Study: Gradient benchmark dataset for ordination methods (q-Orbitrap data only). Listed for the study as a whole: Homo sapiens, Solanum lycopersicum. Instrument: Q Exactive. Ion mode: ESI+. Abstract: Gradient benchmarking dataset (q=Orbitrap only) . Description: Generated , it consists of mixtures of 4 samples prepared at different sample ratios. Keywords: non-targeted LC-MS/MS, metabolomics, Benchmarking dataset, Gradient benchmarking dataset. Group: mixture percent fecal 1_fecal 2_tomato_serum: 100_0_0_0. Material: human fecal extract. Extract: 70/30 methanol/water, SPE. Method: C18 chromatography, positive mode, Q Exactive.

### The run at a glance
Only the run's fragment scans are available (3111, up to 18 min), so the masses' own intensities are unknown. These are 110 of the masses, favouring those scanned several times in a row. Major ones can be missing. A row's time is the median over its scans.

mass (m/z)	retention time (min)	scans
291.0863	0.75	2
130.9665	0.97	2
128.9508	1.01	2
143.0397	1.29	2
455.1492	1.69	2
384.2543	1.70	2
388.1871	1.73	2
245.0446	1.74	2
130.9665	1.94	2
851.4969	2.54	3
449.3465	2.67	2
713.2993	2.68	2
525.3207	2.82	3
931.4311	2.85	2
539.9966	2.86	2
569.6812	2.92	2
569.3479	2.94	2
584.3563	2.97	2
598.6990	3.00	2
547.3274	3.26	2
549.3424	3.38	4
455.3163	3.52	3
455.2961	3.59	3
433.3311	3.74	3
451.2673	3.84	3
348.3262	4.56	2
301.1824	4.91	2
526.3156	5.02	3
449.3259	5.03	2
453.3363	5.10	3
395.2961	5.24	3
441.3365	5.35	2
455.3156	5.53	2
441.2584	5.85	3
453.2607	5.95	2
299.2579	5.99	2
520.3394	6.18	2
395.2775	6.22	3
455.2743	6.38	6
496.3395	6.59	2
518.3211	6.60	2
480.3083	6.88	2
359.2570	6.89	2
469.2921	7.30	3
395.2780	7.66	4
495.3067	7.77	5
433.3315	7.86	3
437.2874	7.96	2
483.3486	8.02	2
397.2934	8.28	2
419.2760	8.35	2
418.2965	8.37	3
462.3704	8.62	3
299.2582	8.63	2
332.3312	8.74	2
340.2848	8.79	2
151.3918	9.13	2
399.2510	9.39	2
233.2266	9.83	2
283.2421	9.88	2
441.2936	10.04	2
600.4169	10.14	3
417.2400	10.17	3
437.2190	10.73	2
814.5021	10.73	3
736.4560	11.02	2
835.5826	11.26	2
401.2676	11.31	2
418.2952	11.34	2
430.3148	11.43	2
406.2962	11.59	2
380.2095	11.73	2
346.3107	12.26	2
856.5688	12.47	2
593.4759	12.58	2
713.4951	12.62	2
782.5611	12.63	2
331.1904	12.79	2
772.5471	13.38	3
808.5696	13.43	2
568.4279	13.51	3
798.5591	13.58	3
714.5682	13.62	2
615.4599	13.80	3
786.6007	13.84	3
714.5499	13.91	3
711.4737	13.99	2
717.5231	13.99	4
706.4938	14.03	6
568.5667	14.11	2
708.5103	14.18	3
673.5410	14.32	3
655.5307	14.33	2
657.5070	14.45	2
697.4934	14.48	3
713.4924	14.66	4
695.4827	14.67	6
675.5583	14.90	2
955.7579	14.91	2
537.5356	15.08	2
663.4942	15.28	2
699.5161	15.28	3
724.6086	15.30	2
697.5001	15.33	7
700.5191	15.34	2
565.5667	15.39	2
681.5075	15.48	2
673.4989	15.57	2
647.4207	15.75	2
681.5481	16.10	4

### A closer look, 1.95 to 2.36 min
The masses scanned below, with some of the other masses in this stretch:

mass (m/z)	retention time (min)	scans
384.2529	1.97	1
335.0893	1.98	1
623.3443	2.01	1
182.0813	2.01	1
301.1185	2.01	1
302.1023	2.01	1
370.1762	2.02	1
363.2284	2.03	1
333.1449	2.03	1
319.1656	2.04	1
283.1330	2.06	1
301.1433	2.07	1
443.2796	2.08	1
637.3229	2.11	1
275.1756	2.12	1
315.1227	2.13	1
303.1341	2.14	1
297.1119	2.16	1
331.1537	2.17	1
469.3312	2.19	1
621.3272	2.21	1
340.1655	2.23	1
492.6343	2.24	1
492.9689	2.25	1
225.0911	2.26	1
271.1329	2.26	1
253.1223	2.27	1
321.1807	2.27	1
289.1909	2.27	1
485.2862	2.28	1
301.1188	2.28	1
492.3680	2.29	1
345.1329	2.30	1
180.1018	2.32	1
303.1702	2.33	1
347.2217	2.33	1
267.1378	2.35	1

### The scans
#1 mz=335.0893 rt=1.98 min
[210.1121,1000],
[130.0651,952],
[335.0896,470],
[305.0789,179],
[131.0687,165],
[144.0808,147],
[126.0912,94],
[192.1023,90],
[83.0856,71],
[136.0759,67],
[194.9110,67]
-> Neutral losses: CH2O to 305.0789. Fragments with one fitting formula: 144.0808 C10H10N+, 136.0759 C8H10NO+, 130.0651 C9H8N+, 126.0912 C7H12NO+, 83.0856 C6H11+. Formula: undetermined. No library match.

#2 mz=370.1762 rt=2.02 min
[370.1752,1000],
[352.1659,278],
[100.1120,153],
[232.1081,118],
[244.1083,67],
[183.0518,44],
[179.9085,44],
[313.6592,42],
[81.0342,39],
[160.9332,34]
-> C20H24N3O4+; most likely C20H23N3O4 as [M+H]+. No structure assigned. Estimated probability 0.82.
Peak assignments:
- 81.0342 C5H5O+
- 100.1120 C6H14N+
- 183.0518 C8H9NO4+•
- 232.1081 C12H14N3O2+
- 244.1083 C13H14N3O2+
- 352.1659 C20H22N3O3+ loss of H2O
- 370.1752 C20H24N3O4+ (precursor)

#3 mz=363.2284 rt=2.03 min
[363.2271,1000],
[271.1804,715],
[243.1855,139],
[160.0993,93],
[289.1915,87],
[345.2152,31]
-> Candidate ion formulas, none certain: C20H31N2O4+, score 0.82. The first would be C20H30N2O4 as [M+H]+. Assuming C20H31N2O4+: fragment formulas: 289.1915 C17H25N2O2+, 271.1804 C17H23N2O+, 243.1855 C16H23N2+. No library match.

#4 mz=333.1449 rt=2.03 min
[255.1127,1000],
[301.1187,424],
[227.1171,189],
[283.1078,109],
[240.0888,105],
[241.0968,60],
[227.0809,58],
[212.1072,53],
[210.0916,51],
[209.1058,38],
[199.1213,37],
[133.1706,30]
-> C17H21N2O5+; most likely C17H20N2O5 as [M+H]+. No structure assigned. Estimated probability 0.97.
Peak assignments:
- 210.0916 C14H12NO+
- 212.1072 C14H14NO+
- 227.0809 C13H11N2O2+
- 227.1171 C14H15N2O+
- 240.0888 C14H12N2O2+•
- 241.0968 C14H13N2O2+ loss of C3H8O3
- 255.1127 C15H15N2O2+ loss of C2H6O3
- 283.1078 C16H15N2O3+
- 301.1187 C16H17N2O4+ loss of CH4O

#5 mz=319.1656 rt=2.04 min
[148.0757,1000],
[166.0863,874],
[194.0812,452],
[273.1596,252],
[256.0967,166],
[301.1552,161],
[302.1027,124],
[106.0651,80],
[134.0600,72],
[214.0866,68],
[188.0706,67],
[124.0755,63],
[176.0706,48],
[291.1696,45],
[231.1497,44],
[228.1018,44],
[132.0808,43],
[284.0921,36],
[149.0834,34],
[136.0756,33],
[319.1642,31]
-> C17H23N2O4+; most likely C17H22N2O4 as [M+H]+. No structure assigned. Estimated probability 0.93.
Peak assignments:
- 106.0651 C7H8N+
- 124.0755 C7H10NO+
- 132.0808 C9H10N+
- 134.0600 C8H8NO+
- 148.0757 C9H10NO+
- 166.0863 C9H12NO2+
- 176.0706 C10H10NO2+
- 188.0706 C11H10NO2+
- 194.0812 C10H12NO3+
- 214.0866 C13H12NO2+
- 228.1018 C14H14NO2+ loss of C3H9NO2
- 231.1497 C14H19N2O+ loss of C3H4O3
- 256.0967 C15H14NO3+
- 273.1596 C16H21N2O2+ loss of CH2O2
- 291.1696 C16H23N2O3+ loss of CO
- 301.1552 C17H21N2O3+ loss of H2O
- 319.1642 C17H23N2O4+ (precursor)

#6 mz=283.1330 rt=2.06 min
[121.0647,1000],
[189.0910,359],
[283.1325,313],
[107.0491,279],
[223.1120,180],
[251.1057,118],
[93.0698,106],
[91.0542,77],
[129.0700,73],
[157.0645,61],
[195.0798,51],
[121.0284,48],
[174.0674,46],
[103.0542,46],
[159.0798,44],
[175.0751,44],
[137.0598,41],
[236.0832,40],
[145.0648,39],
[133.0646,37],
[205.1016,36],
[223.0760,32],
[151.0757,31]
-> The ion is C18H19O3+. Estimated probability 1.00.
Peak assignments:
- 91.0542 C7H7+
- 93.0698 C7H9+
- 103.0542 C8H7+
- 107.0491 C7H7O+
- 121.0284 C7H5O2+
- 121.0647 C8H9O+
- 129.0700 C10H9+
- 137.0598 C8H9O2+
- 157.0645 C11H9O+
- 159.0798 C11H11O+
- 175.0751 C11H11O2+
- 189.0910 C12H13O2+ loss of C6H6O
- 195.0798 C14H11O+ loss of C4H8O2
- 223.1120 C16H15O+ loss of C2H4O2
- 251.1057 C17H15O2+ loss of CH4O
- 283.1325 C18H19O3+ (precursor)

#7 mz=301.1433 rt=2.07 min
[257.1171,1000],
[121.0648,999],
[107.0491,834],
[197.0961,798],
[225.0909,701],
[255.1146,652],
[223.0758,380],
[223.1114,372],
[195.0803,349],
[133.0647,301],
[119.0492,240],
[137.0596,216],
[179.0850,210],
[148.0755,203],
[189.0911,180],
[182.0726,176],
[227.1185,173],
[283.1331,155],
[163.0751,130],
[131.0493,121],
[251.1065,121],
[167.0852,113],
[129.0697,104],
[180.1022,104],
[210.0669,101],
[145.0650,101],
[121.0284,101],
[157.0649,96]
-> The ion is C18H21O4+. Estimated probability 0.99.
Peak assignments:
- 107.0491 C7H7O+
- 119.0492 C8H7O+
- 121.0284 C7H5O2+
- 121.0648 C8H9O+
- 129.0697 C10H9+
- 131.0493 C9H7O+
- 133.0647 C9H9O+
- 137.0596 C8H9O2+
- 145.0650 C10H9O+
- 157.0649 C11H9O+
- 163.0751 C10H11O2+
- 167.0852 C13H11+
- 179.0850 C14H11+
- 182.0726 C13H10O+•
- 189.0911 C12H13O2+
- 195.0803 C14H11O+
- 197.0961 C14H13O+
- 210.0669 C14H10O2+•
- 223.0758 C15H11O2+
- 223.1114 C16H15O+ loss of C2H6O3
- 225.0909 C15H13O2+ loss of C3H8O2
- 251.1065 C17H15O2+
- 257.1171 C16H17O3+ loss of C2H4O
- 283.1331 C18H19O3+ loss of H2O

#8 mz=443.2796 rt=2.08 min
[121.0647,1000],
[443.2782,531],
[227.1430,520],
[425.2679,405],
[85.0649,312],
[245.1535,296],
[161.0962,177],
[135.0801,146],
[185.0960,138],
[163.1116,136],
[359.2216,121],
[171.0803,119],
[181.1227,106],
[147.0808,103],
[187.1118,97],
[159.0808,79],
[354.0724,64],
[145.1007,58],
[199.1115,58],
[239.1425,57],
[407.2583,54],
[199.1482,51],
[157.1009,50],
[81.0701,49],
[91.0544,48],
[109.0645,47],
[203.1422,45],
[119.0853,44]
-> Ion formula probably C27H39O5+. Estimated probability 0.54.
Peak assignments:
- 81.0701 C6H9+
- 85.0649 C5H9O+
- 91.0544 C7H7+
- 109.0645 C7H9O+
- 119.0853 C9H11+
- 121.0647 C8H9O+
- 135.0801 C9H11O+
- 145.1007 C11H13+
- 147.0808 C10H11O+
- 157.1009 C12H13+
- 159.0808 C11H11O+
- 161.0962 C11H13O+
- 163.1116 C11H15O+
- 171.0803 C12H11O+
- 181.1227 C11H17O2+
- 185.0960 C13H13O+
- 187.1118 C13H15O+
- 199.1115 C14H15O+
- 199.1482 C15H19+
- 203.1422 C14H19O+
- 227.1430 C16H19O+
- 239.1425 C17H19O+
- 245.1535 C16H21O2+
- 359.2216 C22H31O4+ loss of C5H8O
- 407.2583 C27H35O3+ loss of 2 H2O
- 425.2679 C27H37O4+ loss of H2O
- 443.2782 C27H39O5+ (precursor)

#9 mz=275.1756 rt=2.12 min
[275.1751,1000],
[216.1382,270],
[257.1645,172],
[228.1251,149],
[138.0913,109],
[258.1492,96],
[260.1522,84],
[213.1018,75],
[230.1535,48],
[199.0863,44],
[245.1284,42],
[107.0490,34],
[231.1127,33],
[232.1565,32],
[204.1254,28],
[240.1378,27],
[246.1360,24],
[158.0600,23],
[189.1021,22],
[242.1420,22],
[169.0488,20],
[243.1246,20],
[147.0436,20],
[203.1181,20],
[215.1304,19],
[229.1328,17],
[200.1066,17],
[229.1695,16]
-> The ion is C16H23N2O2+. Estimated probability 0.99.
Peak assignments:
- 107.0490 C7H7O+
- 138.0913 C8H12NO+
- 147.0436 C9H7O2+
- 158.0600 C10H8NO+
- 189.1021 C11H13N2O+ loss of C5H10O
- 200.1066 C13H14NO+ loss of C3H9NO
- 203.1181 C12H15N2O+ loss of C4H8O
- 204.1254 C12H16N2O+•
- 213.1018 C13H13N2O+
- 216.1382 C14H18NO+ loss of C2H5NO
- 228.1251 C14H16N2O+•
- 229.1328 C14H17N2O+ loss of C2H6O
- 229.1695 C15H21N2+ loss of CH2O2
- 230.1535 C15H20NO+ loss of CH3NO
- 231.1127 C13H15N2O2+ loss of C3H8
- 232.1565 C14H20N2O+•
- 240.1378 C16H18NO+ loss of H2O + NH3
- 245.1284 C14H17N2O2+ loss of C2H6
- 257.1645 C16H21N2O+ loss of H2O
- 258.1492 C16H20NO2+ loss of NH3
- 260.1522 C15H20N2O2+•
- 275.1751 C16H23N2O2+ (precursor)

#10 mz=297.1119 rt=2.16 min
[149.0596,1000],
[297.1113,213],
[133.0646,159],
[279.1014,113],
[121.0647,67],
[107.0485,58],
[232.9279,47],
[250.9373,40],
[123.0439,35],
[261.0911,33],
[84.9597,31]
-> The ion is C18H17O4+. Estimated probability 1.00.
Peak assignments:
- 107.0485 C7H7O+
- 121.0647 C8H9O+
- 133.0646 C9H9O+
- 149.0596 C9H9O2+
- 279.1014 C18H15O3+ loss of H2O
- 297.1113 C18H17O4+ (precursor)

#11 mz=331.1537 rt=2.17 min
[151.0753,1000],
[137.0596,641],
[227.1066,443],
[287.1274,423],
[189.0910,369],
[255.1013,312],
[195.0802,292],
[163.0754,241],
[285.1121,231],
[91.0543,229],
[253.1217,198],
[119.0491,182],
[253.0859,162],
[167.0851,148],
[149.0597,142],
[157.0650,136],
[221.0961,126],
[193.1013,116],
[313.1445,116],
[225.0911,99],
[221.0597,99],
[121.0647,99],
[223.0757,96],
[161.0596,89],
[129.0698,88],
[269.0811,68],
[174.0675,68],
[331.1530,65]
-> The ion is C19H23O5+. Estimated probability 1.00.
Peak assignments:
- 91.0543 C7H7+
- 119.0491 C8H7O+
- 121.0647 C8H9O+
- 129.0698 C10H9+
- 137.0596 C8H9O2+
- 149.0597 C9H9O2+
- 151.0753 C9H11O2+
- 157.0650 C11H9O+
- 161.0596 C10H9O2+
- 163.0754 C10H11O2+
- 167.0851 C13H11+
- 189.0910 C12H13O2+
- 193.1013 C15H13+
- 195.0802 C14H11O+
- 221.0961 C16H13O+
- 225.0911 C15H13O2+
- 227.1066 C15H15O2+
- 253.0859 C16H13O3+
- 253.1217 C17H17O2+ loss of C2H6O3
- 255.1013 C16H15O3+ loss of C3H8O2
- 269.0811 C16H13O4+
- 285.1121 C17H17O4+ loss of C2H6O
- 287.1274 C17H19O4+ loss of C2H4O
- 331.1530 C19H23O5+ (precursor)

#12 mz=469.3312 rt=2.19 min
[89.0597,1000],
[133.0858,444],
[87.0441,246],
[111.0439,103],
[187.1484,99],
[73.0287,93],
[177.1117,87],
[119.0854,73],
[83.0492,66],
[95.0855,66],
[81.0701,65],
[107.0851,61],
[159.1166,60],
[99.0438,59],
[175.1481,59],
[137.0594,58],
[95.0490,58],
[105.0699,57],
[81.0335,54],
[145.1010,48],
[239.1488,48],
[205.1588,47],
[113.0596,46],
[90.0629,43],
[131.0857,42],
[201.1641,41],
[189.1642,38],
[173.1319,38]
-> The ion is C30H45O4+. Estimated probability 0.98.
Peak assignments:
- 73.0287 C3H5O2+
- 81.0335 C5H5O+
- 81.0701 C6H9+
- 83.0492 C5H7O+
- 87.0441 C4H7O2+
- 95.0490 C6H7O+
- 95.0855 C7H11+
- 99.0438 C5H7O2+
- 105.0699 C8H9+
- 107.0851 C8H11+
- 111.0439 C6H7O2+
- 113.0596 C6H9O2+
- 119.0854 C9H11+
- 131.0857 C10H11+
- 137.0594 C8H9O2+
- 145.1010 C11H13+
- 159.1166 C12H15+
- 175.1481 C13H19+
- 187.1484 C14H19+
- 201.1641 C15H21+
- 205.1588 C14H21O+

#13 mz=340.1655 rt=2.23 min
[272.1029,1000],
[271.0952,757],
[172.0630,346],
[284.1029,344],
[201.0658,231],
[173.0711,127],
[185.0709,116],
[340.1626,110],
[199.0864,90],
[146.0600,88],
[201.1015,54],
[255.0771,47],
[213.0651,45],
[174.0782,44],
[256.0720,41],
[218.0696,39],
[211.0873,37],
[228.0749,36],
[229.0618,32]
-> C19H22N3O3+; most likely C19H21N3O3 as [M+H]+. No structure assigned. Estimated probability 0.92.
Possible structures for C19H21N3O3 [M+H]+ (probability):
- C=CC(C)(C)c1[nH]c2c(O)cccc2c1C=C1NC(=O)C(C)NC1=O (in silico) 0.05
- C=CC(C)(C)c1[nH]c2cc(O)ccc2c1C=C1NC(=O)C(C)NC1=O (in silico) 0.05
- not listed 0.90
Peak assignments:
- 146.0600 C9H8NO+
- 172.0630 C10H8N2O+•
- 173.0711 C10H9N2O+
- 185.0709 C11H9N2O+
- 199.0864 C12H11N2O+
- 201.0658 C11H9N2O2+
- 201.1015 C12H13N2O+
- 213.0651 C12H9N2O2+
- 255.0771 C14H11N2O3+ loss of C5H11N
- 256.0720 C13H10N3O3+ loss of C6H12
- 271.0952 C14H13N3O3+•
- 272.1029 C14H14N3O3+ loss of C5H8
- 284.1029 C15H14N3O3+ loss of C4H8
- 340.1626 C19H22N3O3+ (precursor)

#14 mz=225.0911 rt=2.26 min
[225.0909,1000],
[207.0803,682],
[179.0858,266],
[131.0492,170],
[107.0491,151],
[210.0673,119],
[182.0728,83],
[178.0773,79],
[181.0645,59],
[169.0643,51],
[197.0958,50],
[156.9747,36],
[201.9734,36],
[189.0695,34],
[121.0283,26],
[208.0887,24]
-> The ion is C15H13O2+. Estimated probability 1.00.
Peak assignments:
- 107.0491 C7H7O+
- 131.0492 C9H7O+ loss of C6H6O
- 169.0643 C12H9O+ loss of C3H4O
- 178.0773 C14H10+•
- 179.0858 C14H11+ loss of CH2O2
- 181.0645 C13H9O+ loss of C2H4O
- 182.0728 C13H10O+•
- 189.0695 C15H9+ loss of 2 H2O
- 197.0958 C14H13O+ loss of CO
- 207.0803 C15H11O+ loss of H2O
- 210.0673 C14H10O2+•
- 225.0909 C15H13O2+ (precursor)

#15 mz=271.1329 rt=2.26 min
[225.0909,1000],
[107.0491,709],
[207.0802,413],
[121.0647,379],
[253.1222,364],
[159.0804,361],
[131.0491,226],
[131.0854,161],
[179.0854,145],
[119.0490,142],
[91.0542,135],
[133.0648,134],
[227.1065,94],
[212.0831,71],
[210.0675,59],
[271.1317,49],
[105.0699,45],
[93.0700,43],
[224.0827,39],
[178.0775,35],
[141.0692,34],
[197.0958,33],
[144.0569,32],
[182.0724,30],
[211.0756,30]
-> The ion is C17H19O3+. Estimated probability 1.00.
Peak assignments:
- 91.0542 C7H7+
- 93.0700 C7H9+
- 105.0699 C8H9+
- 107.0491 C7H7O+
- 119.0490 C8H7O+
- 121.0647 C8H9O+
- 131.0491 C9H7O+
- 131.0854 C10H11+
- 133.0648 C9H9O+
- 159.0804 C11H11O+
- 179.0854 C14H11+ loss of C3H8O3
- 207.0802 C15H11O+
- 225.0909 C15H13O2+ loss of C2H6O
- 227.1065 C15H15O2+ loss of C2H4O
- 253.1222 C17H17O2+ loss of H2O
- 271.1317 C17H19O3+ (precursor)

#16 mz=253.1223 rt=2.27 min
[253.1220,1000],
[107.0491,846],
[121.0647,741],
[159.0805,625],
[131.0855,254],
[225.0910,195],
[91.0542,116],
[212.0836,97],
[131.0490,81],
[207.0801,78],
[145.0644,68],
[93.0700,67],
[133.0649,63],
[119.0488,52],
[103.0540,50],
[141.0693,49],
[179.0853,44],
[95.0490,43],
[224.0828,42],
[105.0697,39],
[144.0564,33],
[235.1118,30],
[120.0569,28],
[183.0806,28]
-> The ion is C17H17O2+. Estimated probability 1.00.
Peak assignments:
- 91.0542 C7H7+
- 93.0700 C7H9+
- 95.0490 C6H7O+
- 103.0540 C8H7+
- 105.0697 C8H9+
- 107.0491 C7H7O+
- 119.0488 C8H7O+
- 121.0647 C8H9O+
- 131.0490 C9H7O+
- 131.0855 C10H11+
- 133.0649 C9H9O+
- 141.0693 C11H9+
- 145.0644 C10H9O+
- 159.0805 C11H11O+ loss of C6H6O
- 179.0853 C14H11+ loss of C3H6O2
- 207.0801 C15H11O+ loss of C2H6O
- 212.0836 C14H12O2+•
- 225.0910 C15H13O2+ loss of C2H4
- 253.1220 C17H17O2+ (precursor)

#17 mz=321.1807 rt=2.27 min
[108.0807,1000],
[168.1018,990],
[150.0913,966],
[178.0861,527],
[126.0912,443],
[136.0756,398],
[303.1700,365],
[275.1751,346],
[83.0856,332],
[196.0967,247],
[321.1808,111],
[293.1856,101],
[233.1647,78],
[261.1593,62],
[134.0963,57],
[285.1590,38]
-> C17H25N2O4+; most likely C17H24N2O4 as [M+H]+. No structure assigned. Estimated probability 0.92.
Peak assignments:
- 83.0856 C6H11+
- 108.0807 C7H10N+
- 126.0912 C7H12NO+
- 134.0963 C9H12N+
- 136.0756 C8H10NO+
- 150.0913 C9H12NO+
- 168.1018 C9H14NO2+
- 178.0861 C10H12NO2+
- 196.0967 C10H14NO3+
- 233.1647 C14H21N2O+ loss of C3H4O3
- 261.1593 C15H21N2O2+ loss of C2H4O2
- 275.1751 C16H23N2O2+ loss of CH2O2
- 293.1856 C16H25N2O3+ loss of CO
- 303.1700 C17H23N2O3+ loss of H2O
- 321.1808 C17H25N2O4+ (precursor)

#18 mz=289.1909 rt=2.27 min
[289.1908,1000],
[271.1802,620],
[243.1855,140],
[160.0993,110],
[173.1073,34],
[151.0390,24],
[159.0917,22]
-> C17H25N2O2+; most likely C17H24N2O2 as [M+H]+. No structure assigned. Estimated probability 0.98.
Possible structures for C17H24N2O2 [M+H]+ (probability):
- Cc1cc2nc(CCCCCCCC(=O)O)[nH]c2cc1C (in silico) 0.12
- not listed 0.88
Peak assignments:
- 160.0993 C10H12N2+•
- 173.1073 C11H13N2+
- 243.1855 C16H23N2+ loss of CH2O2
- 271.1802 C17H23N2O+ loss of H2O
- 289.1908 C17H25N2O2+ (precursor)

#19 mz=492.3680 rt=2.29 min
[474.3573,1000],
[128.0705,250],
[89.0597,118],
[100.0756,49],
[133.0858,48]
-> C29H50NO5+; most likely C29H49NO5 as [M+H]+. No structure assigned. Estimated probability 0.87. Likely class: Steroids and steroid derivatives.
Peak assignments:
- 100.0756 C5H10NO+
- 128.0705 C6H10NO2+
- 474.3573 C29H48NO4+ loss of H2O

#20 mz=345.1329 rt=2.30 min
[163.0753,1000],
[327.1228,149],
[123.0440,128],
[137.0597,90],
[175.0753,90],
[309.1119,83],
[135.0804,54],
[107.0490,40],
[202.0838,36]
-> C19H21O6+; most likely C19H20O6 as [M+H]+. No structure assigned. Estimated probability 0.84.
Peak assignments:
- 123.0440 C7H7O2+
- 135.0804 C9H11O+
- 137.0597 C8H9O2+
- 163.0753 C10H11O2+
- 175.0753 C11H11O2+
- 309.1119 C19H17O4+ loss of 2 H2O
- 327.1228 C19H19O5+ loss of H2O

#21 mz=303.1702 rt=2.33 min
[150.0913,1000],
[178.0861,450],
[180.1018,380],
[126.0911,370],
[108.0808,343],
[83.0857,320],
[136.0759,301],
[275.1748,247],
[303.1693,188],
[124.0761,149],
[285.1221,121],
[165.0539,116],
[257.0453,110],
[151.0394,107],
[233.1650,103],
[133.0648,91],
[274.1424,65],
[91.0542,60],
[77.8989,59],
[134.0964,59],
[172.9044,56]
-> Appears at about the same time as scan 17, and together they fit one molecule, C17H24N2O4, as [M+H]+ there and [M+H-H2O]+ here. That would make the ion C17H23N2O3+.
Peak assignments:
- 83.0857 C6H11+
- 91.0542 C7H7+
- 108.0808 C7H10N+
- 124.0761 C7H10NO+
- 126.0911 C7H12NO+
- 133.0648 C9H9O+
- 134.0964 C9H12N+
- 136.0759 C8H10NO+
- 150.0913 C9H12NO+
- 151.0394 C8H7O3+
- 165.0539 C9H9O3+
- 178.0861 C10H12NO2+
- 180.1018 C10H14NO2+
- 233.1650 C14H21N2O+ loss of C3H2O2
- 275.1748 C16H23N2O2+ loss of CO
- 303.1693 C17H23N2O3+ (precursor)

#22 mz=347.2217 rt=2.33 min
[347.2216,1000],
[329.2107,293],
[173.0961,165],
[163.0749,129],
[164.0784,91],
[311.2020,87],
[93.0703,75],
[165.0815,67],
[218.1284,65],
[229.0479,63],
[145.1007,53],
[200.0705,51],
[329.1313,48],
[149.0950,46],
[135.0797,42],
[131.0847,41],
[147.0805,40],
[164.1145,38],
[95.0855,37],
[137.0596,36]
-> The ion is C21H31O4+. Estimated probability 1.00.
Possible structures (probability):
- Tetrahydrocortisone, CC12CCC(O)CC1CCC1C2C(=O)CC2(C)C1CCC2(O)C(=O)CO as [M+H-H2O]+ 0.23
- Cannabitriol, CCCCCc1cc(O)c2c(c1)OC(C)(C)C1=C2C(O)C(C)(O)CC1 as [M+H]+ 0.10
- UNII-5TTW07O3PA, CC12CCC(=O)C=C1CCC1C2C(=O)CC2(C)C(C(O)CO)CCC12 as [M+H]+ 0.05
- not listed 0.62
Peak assignments:
- 93.0703 C7H9+
- 95.0855 C7H11+
- 131.0847 C10H11+
- 135.0797 C9H11O+
- 137.0596 C8H9O2+
- 145.1007 C11H13+
- 147.0805 C10H11O+
- 163.0749 C10H11O2+
- 173.0961 C12H13O+
- 329.2107 C21H29O3+ loss of H2O
- 347.2216 C21H31O4+ (precursor)

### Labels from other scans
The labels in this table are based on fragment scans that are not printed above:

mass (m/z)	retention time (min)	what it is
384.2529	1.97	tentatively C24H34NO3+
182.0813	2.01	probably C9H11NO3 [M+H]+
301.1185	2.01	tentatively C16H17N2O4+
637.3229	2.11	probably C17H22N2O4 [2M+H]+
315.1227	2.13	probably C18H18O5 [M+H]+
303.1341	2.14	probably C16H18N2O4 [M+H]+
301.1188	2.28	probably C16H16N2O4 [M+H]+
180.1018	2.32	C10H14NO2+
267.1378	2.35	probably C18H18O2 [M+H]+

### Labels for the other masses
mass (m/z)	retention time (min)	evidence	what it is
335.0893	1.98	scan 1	no label
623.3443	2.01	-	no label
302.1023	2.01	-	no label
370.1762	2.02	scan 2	probably C20H23N3O4 [M+H]+
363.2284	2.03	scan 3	no label
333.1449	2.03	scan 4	probably C17H20N2O5 [M+H]+
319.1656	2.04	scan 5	probably C17H22N2O4 [M+H]+
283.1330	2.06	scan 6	C18H19O3+
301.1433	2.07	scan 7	C18H21O4+
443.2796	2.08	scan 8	tentatively C27H39O5+
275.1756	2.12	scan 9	C16H23N2O2+
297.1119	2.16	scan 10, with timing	probably [M+H-H2O]+ of the molecule that gives 315.1227 (C18H18O5)
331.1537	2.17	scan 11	C19H23O5+
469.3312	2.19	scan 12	C30H45O4+
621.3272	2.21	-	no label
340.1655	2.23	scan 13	probably C19H21N3O3 [M+H]+
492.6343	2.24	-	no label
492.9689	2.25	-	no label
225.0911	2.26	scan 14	C15H13O2+
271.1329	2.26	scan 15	C17H19O3+
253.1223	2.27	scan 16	C17H17O2+
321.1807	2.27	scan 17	probably C17H24N2O4 [M+H]+
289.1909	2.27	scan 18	probably C17H24N2O2 [M+H]+
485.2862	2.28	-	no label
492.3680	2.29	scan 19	probably C29H49NO5 [M+H]+
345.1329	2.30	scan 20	probably C19H20O6 [M+H]+
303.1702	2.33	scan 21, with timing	probably [M+H-H2O]+ of the molecule that gives 321.1807 (C17H24N2O4)
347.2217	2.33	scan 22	C21H31O4+

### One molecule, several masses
- At 2.13 min, 2 masses probably come from one molecule, C18H18O5: 315.1227 [M+H]+ and 297.1119 [M+H-H2O]+.
- At 2.27 min, 2 masses probably come from one molecule, C17H24N2O4: 321.1807 [M+H]+ and 303.1702 [M+H-H2O]+.